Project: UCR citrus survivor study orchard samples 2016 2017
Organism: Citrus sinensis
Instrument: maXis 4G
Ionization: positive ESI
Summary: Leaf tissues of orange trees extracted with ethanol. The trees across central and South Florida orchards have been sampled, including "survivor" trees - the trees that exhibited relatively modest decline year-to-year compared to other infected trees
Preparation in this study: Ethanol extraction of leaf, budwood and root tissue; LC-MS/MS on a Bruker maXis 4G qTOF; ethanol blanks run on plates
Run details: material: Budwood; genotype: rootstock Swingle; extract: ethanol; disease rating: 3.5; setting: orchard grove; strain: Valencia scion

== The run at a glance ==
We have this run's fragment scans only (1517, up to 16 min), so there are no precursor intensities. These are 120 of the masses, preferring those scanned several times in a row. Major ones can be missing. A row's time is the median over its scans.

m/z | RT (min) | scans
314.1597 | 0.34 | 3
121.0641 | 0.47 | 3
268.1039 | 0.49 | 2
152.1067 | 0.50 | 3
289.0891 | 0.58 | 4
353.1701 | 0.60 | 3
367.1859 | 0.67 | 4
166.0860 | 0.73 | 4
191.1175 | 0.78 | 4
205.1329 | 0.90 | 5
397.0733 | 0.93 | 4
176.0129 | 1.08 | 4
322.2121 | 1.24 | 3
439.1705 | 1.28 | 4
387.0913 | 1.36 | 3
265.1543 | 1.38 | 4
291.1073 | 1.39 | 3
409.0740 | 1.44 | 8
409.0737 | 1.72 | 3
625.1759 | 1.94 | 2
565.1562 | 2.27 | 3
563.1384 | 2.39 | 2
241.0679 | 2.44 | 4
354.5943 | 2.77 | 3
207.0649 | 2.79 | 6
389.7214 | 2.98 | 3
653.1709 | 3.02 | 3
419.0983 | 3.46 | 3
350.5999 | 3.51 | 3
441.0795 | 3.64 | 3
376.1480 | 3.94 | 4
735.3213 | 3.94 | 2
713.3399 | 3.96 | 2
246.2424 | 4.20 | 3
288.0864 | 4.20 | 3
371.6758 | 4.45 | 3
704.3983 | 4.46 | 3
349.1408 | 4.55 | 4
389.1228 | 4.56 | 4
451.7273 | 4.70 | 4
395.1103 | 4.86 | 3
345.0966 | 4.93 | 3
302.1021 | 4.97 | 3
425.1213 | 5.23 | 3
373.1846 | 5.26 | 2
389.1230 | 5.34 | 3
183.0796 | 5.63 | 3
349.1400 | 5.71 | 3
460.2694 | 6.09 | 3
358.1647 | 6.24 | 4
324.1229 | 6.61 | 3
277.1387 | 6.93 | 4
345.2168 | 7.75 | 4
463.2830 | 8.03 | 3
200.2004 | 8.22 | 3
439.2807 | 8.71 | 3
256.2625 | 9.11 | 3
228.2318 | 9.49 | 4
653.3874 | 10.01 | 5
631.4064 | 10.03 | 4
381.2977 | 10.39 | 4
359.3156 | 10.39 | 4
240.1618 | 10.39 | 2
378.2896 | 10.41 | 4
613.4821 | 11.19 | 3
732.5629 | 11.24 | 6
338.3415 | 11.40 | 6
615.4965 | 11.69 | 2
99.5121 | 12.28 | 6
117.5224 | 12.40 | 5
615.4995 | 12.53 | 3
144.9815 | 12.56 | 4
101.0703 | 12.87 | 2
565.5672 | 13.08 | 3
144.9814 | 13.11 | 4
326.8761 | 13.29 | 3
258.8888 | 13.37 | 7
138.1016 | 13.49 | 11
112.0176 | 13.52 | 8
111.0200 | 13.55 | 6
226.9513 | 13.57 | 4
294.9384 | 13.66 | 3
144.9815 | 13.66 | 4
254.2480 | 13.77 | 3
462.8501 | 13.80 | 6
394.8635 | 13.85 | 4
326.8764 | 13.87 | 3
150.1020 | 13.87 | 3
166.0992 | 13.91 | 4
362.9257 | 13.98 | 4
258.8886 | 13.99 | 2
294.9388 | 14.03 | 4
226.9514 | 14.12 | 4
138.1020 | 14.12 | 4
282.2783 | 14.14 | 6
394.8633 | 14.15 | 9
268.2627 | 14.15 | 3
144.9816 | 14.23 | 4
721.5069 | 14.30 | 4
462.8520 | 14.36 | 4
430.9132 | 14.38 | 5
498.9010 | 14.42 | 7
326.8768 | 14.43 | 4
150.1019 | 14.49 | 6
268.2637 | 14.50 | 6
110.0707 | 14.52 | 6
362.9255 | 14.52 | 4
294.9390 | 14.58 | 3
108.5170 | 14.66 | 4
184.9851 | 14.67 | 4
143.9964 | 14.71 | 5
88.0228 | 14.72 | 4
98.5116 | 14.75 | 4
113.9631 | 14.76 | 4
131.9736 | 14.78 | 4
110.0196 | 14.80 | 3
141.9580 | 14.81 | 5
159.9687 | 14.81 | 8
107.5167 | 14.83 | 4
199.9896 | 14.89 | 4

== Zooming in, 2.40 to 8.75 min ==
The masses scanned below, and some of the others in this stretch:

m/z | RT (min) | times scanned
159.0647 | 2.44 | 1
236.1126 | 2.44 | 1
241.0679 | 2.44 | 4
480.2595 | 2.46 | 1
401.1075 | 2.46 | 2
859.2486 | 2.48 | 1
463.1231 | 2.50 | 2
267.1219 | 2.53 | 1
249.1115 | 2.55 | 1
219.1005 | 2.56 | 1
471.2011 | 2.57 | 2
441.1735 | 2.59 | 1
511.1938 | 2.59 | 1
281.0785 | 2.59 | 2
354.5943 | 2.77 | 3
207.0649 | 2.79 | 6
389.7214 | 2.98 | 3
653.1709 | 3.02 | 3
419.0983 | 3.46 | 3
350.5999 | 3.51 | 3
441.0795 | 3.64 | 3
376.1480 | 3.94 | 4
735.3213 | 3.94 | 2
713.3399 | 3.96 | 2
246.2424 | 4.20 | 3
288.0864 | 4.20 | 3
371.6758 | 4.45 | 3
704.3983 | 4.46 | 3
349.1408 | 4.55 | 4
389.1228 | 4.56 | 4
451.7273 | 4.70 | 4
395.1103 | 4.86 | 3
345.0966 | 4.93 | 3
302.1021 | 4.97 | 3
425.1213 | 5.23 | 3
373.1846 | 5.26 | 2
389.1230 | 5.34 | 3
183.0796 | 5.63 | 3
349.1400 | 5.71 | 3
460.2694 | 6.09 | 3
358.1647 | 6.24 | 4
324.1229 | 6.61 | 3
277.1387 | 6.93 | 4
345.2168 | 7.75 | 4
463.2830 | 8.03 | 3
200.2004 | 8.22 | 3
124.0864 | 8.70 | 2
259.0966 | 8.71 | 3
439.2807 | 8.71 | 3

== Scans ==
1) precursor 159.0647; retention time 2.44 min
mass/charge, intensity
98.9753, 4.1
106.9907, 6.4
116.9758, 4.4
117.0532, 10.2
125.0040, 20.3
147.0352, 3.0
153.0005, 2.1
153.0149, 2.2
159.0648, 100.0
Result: Tentative composition C7H11O4+. A better scan would help confirm this.

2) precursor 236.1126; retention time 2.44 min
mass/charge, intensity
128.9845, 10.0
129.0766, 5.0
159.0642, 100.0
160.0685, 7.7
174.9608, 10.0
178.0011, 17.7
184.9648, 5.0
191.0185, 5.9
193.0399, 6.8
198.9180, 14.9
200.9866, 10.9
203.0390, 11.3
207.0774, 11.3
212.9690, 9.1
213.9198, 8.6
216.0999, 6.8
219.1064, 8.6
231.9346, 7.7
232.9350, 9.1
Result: Likely triacetin, CC(=O)OCC(COC(C)=O)OC(C)=O (C9H14O6, [M+NH4]+). A better scan would help confirm this.
Chance of each structure for C9H14O6 [M+NH4]+: triacetin, CC(=O)OCC(COC(C)=O)OC(C)=O, p=0.83 | not listed, p=0.17
Peaks: m/z 159.0642 C7H11O4+ (C2H7NO2 lost)

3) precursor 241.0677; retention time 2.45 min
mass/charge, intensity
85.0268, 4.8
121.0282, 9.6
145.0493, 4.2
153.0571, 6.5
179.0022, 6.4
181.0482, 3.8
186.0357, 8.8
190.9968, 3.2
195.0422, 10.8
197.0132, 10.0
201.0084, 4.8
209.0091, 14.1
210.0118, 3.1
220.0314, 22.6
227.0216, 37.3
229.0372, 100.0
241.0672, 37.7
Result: Comes out with scan 2, and together they fit one molecule, C9H14O6, as [M+NH4]+ there and [M+Na]+ here. So this ion is probably C9H14NaO6+.

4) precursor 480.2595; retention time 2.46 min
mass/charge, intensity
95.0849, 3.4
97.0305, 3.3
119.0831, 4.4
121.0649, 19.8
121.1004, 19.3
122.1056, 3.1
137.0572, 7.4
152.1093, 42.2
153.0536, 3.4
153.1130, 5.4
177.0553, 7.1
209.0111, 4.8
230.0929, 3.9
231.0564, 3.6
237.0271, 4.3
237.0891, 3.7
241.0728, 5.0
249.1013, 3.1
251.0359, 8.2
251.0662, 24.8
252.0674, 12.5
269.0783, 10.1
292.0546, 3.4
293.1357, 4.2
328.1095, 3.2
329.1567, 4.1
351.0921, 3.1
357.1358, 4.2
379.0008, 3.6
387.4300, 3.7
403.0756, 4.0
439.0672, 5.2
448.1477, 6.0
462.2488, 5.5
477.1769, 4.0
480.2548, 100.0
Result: Composition C25H38NO8+; not identified further. A better scan would help confirm this.

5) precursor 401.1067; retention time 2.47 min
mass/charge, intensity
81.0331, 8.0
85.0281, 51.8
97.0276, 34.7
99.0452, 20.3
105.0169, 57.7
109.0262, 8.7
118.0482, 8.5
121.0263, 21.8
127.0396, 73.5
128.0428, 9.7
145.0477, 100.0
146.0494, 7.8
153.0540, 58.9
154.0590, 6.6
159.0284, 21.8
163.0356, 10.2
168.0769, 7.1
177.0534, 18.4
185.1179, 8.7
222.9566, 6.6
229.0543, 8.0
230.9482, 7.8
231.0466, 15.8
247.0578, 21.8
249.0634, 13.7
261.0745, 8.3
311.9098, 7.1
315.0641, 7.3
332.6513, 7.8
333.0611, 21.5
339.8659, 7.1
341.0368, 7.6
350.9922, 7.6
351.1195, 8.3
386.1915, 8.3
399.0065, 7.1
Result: C17H21O11+; most likely C17H20O11 as [M+H]+. No structure assigned. Class: Organooxygen compounds.
Chance of each structure for C17H20O11 [M+H]+: COC(=O)c1ccccc1OC1OC(COC(=O)CC(=O)O)C(O)C(O)C1O (in silico), p=0.18 | not listed, p=0.82
Peaks: m/z 333.0611 C16H13O8+ | m/z 261.0745 C14H13O5+ | m/z 247.0578 C13H11O5+ | m/z 229.0543 C6H13O9+ | m/z 185.1179 C10H17O3+ | m/z 177.0534 C10H9O3+ | m/z 159.0284 C6H7O5+ | m/z 153.0540 C8H9O3+ | m/z 127.0396 C6H7O3+ | m/z 105.0169 C3H5O4+ | m/z 99.0452 C5H7O2+ | m/z 97.0276 C5H5O2+ | m/z 85.0281 C4H5O2+ | m/z 81.0331 C5H5O+

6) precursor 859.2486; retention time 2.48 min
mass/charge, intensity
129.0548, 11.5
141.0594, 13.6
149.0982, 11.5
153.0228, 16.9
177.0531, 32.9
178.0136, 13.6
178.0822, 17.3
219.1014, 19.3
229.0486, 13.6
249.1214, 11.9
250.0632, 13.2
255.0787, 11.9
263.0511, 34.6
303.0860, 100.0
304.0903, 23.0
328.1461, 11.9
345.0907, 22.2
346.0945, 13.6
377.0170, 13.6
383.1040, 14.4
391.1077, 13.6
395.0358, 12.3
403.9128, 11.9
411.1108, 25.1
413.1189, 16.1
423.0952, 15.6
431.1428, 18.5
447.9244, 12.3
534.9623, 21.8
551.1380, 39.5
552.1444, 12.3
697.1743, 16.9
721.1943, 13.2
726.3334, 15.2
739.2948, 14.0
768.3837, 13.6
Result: Tentative composition C37H47O23+.
Peaks: m/z 721.1943 C33H37O18+ | m/z 697.1743 C34H33O16+ | m/z 551.1380 C25H27O14+ | m/z 411.1108 C15H23O13+ | m/z 345.0907 C25H13O2+ | m/z 303.0860 C16H15O6+ | m/z 255.0787 C19H11O+ | m/z 229.0486 C13H9O4+ | m/z 219.1014 C13H15O3+ | m/z 177.0531 C10H9O3+ | m/z 129.0548 C6H9O3+

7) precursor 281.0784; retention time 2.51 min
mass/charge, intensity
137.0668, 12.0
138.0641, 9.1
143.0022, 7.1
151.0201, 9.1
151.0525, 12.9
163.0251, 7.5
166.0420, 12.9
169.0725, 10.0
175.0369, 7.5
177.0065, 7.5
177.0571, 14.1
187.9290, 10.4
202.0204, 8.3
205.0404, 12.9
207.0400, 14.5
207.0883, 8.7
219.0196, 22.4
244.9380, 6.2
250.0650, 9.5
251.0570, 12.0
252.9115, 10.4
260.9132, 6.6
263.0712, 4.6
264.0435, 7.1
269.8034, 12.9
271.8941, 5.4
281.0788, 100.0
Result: Composition C15H14NaO4+; not identified further. This ion alone may not settle the call.

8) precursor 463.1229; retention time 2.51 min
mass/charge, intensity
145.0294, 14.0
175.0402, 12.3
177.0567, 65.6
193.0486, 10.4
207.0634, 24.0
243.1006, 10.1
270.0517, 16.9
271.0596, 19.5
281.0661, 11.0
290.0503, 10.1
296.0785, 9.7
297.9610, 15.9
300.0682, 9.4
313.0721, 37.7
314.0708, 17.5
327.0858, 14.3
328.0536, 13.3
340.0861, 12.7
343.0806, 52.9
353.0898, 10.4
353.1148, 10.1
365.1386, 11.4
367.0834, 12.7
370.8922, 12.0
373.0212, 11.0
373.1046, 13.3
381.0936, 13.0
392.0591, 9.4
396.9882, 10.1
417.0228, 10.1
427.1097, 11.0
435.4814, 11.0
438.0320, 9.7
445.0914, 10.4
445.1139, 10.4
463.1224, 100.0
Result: Tentative composition C22H23O11+.

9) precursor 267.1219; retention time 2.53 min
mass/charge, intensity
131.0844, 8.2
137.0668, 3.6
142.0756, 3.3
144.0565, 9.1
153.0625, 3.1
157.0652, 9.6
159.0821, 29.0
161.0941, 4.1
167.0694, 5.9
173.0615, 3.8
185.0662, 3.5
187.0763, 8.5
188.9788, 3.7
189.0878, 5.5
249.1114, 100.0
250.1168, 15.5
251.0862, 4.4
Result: C14H19O5+; most likely C14H18O5 as [M+H]+. No structure assigned. A better scan would help confirm this.
Peaks: m/z 249.1114 C14H17O4+ (H2O lost) | m/z 187.0763 C12H11O2+ | m/z 167.0694 C9H11O3+ | m/z 157.0652 C11H9O+ | m/z 131.0844 C10H11+

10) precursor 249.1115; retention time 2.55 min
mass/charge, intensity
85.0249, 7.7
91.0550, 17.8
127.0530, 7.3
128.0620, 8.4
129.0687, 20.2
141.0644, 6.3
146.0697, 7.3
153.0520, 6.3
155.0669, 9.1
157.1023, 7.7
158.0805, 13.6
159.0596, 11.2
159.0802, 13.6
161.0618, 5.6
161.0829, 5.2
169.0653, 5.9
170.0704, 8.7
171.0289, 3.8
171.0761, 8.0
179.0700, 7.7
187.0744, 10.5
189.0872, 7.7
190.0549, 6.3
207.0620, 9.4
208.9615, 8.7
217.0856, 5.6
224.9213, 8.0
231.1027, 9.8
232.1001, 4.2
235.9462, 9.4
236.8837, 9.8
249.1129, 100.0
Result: Tentative composition C14H17O4+.

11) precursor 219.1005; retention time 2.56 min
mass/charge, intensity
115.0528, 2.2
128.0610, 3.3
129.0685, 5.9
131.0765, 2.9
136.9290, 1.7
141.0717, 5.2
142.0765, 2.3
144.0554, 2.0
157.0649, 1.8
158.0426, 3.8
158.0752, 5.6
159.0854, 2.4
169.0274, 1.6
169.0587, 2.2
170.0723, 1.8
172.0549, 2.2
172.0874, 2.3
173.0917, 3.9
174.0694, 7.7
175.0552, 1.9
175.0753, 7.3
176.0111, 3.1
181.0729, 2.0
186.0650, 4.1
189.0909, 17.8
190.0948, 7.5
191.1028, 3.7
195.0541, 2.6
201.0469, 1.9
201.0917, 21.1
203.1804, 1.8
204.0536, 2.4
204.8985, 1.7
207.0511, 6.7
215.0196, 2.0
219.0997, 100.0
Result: Composition C13H15O3+; not identified further.

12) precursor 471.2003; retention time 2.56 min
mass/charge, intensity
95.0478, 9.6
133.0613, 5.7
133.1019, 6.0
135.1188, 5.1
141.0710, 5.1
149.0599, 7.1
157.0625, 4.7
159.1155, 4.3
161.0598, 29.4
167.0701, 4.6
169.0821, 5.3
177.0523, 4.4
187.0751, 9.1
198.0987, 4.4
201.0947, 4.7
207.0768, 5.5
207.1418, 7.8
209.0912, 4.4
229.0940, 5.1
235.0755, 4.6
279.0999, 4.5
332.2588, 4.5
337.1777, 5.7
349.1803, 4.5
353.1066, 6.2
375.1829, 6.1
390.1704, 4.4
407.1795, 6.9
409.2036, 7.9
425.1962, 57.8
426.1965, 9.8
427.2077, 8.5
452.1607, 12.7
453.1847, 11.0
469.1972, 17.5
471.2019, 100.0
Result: Tentatively Limonin, CC1(C)OC2CC(=O)OCC23C1CC(=O)C1(C)C3CCC2(C)C(c3ccoc3)OC(=O)C3OC321 (C26H30O8, [M+H]+).
Chance of each structure for C26H30O8 [M+H]+: Limonin, CC1(C)OC2CC(=O)OCC23C1CC(=O)C1(C)C3CCC2(C)C(c3ccoc3)OC(=O)C3OC321, p=0.56 | CC1(C)OC2CC(=O)OCC23C1CC(=O)C1(C)C3CCC2(C)C(c3ccco3)OC(=O)C3OC321, p=0.08 | CC1(C)OC2CCC(=O)OC23C1CC(=O)C1(C)C3CCC2(C)C(c3ccoc3)OC(=O)C3OC321, p=0.05 | CC1(O)CC2CC(=O)OCC23C1CC(=O)C1(C)C3CCC2(C)C(c3ccoc3)OC(=O)C3OC321, p=0.04 | not listed, p=0.27
Peaks: m/z 427.2077 C25H31O6+ (CO2 lost) | m/z 425.1962 C25H29O6+ (CH2O2 lost) | m/z 409.2036 C25H29O5+ (CH2O3 lost) | m/z 375.1829 C21H27O6+ (C5H4O2 lost) | m/z 349.1803 C23H25O3+ | m/z 337.1777 C22H25O3+ | m/z 279.0999 C18H15O3+ | m/z 235.0755 C16H11O2+ | m/z 187.0751 C12H11O2+ | m/z 167.0701 C9H11O3+ | m/z 161.0598 C10H9O2+ | m/z 159.1155 C12H15+ | m/z 149.0599 C9H9O2+ | m/z 141.0710 C11H9+ | m/z 133.1019 C10H13+ | m/z 95.0478 C6H7O+

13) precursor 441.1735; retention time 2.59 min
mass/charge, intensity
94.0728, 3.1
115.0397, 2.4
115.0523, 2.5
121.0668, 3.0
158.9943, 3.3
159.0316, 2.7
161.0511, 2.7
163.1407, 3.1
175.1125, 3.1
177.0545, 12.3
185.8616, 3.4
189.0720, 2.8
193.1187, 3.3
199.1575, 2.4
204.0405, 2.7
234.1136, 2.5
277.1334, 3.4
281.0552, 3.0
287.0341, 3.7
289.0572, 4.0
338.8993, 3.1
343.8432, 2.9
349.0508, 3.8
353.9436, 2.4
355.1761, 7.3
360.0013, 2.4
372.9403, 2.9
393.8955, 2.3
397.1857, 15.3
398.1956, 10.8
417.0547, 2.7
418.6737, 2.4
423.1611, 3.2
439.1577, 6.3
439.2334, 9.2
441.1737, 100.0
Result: Tentative composition C19H30NaO10+.

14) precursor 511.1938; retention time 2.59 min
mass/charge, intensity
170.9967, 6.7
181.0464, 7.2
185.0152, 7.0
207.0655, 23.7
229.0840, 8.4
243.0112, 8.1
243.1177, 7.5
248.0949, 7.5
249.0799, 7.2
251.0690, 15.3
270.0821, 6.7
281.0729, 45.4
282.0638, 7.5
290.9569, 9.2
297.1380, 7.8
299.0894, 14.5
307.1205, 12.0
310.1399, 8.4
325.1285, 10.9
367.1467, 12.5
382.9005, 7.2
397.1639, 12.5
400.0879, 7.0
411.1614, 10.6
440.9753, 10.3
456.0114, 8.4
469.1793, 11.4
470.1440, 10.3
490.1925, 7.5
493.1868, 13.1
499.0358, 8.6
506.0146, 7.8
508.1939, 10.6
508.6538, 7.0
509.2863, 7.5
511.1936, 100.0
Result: Tentative composition C26H32NaO9+. A better scan would help confirm this.

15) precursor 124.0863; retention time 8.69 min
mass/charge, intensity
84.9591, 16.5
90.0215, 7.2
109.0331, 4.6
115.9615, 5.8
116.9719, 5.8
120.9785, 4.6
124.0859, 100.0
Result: Tentative composition C6H10N3+. A better scan would help confirm this.

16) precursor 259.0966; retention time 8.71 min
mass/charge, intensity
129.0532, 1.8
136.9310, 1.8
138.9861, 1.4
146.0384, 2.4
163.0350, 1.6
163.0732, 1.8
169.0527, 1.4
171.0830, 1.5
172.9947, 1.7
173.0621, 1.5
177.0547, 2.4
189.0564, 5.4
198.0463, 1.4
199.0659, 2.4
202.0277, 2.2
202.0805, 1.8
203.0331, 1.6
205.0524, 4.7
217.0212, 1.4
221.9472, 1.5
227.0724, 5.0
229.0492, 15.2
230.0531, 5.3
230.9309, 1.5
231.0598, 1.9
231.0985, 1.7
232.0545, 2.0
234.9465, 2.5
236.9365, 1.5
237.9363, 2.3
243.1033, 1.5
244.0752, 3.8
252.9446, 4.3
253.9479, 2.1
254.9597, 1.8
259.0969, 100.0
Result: Tentative composition C15H15O4+.

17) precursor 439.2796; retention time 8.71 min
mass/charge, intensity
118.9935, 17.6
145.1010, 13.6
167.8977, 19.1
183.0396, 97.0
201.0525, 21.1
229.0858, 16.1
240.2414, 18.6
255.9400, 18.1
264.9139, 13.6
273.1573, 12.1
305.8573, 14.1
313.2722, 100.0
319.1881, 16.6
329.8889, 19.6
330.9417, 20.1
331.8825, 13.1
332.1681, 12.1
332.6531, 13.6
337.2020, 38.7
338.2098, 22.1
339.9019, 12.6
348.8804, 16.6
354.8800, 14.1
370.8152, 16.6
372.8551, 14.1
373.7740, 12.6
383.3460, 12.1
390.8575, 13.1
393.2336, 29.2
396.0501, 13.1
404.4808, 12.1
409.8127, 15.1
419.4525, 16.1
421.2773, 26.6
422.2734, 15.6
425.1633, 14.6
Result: Tentative composition C21H44O7P+. A better scan would help confirm this. Much of the strong signal is not assigned to this ion.

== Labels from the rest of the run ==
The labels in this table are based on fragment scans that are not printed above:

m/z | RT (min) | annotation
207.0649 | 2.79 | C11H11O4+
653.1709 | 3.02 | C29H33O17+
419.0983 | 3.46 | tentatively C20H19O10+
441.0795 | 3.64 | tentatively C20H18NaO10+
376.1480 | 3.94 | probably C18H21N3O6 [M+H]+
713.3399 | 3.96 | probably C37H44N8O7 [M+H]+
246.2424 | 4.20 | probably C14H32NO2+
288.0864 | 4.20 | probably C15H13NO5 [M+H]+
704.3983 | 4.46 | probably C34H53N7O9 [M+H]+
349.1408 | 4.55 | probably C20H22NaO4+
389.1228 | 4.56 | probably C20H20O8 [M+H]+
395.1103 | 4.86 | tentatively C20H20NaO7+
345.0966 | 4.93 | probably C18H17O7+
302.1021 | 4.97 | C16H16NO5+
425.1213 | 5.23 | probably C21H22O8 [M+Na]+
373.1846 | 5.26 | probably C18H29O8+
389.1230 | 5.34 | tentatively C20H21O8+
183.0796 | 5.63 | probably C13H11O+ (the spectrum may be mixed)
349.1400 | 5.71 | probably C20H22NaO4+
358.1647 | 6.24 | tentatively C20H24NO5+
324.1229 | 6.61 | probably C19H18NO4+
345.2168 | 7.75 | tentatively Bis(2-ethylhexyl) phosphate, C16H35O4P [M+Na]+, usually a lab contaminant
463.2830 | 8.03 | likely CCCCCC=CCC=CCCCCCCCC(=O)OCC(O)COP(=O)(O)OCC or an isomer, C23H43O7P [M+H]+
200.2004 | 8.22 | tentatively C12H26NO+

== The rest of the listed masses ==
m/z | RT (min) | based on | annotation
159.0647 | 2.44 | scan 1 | tentatively C7H11O4+
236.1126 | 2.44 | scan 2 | likely triacetin, C9H14O6 [M+NH4]+
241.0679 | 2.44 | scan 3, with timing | probably [M+Na]+ of the molecule that gives 236.1126 (likely triacetin)
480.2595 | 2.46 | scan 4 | probably C25H38NO8+
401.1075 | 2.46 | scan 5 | probably C17H20O11 [M+H]+
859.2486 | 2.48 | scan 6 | tentatively C37H47O23+
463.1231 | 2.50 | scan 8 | tentatively C22H23O11+
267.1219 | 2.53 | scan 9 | probably C14H18O5 [M+H]+
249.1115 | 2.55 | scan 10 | tentatively C14H17O4+
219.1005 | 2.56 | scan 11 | probably C13H15O3+
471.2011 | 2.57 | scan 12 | tentatively Limonin, C26H30O8 [M+H]+
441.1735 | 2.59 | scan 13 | tentatively C19H30NaO10+
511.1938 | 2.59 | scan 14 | tentatively C26H32NaO9+
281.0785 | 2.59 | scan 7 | probably C15H14NaO4+
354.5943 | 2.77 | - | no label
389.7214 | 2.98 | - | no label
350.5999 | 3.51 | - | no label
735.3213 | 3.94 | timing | probably [M+Na]+ of the molecule that gives 713.3399 (C37H44N8O7)
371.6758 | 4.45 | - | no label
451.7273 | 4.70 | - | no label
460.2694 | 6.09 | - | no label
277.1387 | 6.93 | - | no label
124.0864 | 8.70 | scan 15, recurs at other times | tentatively C6H10N3+ (perhaps background, or a peak's tail)
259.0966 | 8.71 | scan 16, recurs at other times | tentatively C15H15O4+ (perhaps background, or a peak's tail)
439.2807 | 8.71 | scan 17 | tentatively C21H44O7P+ (the spectrum may be mixed)

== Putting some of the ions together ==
- At 2.44 min, 2 masses probably come from one molecule, likely triacetin (C9H14O6): 236.1126 [M+NH4]+ and 241.0679 [M+Na]+.
- At 3.96 min, 2 masses probably come from one molecule, C37H44N8O7: 713.3399 [M+H]+ and 735.3213 [M+Na]+.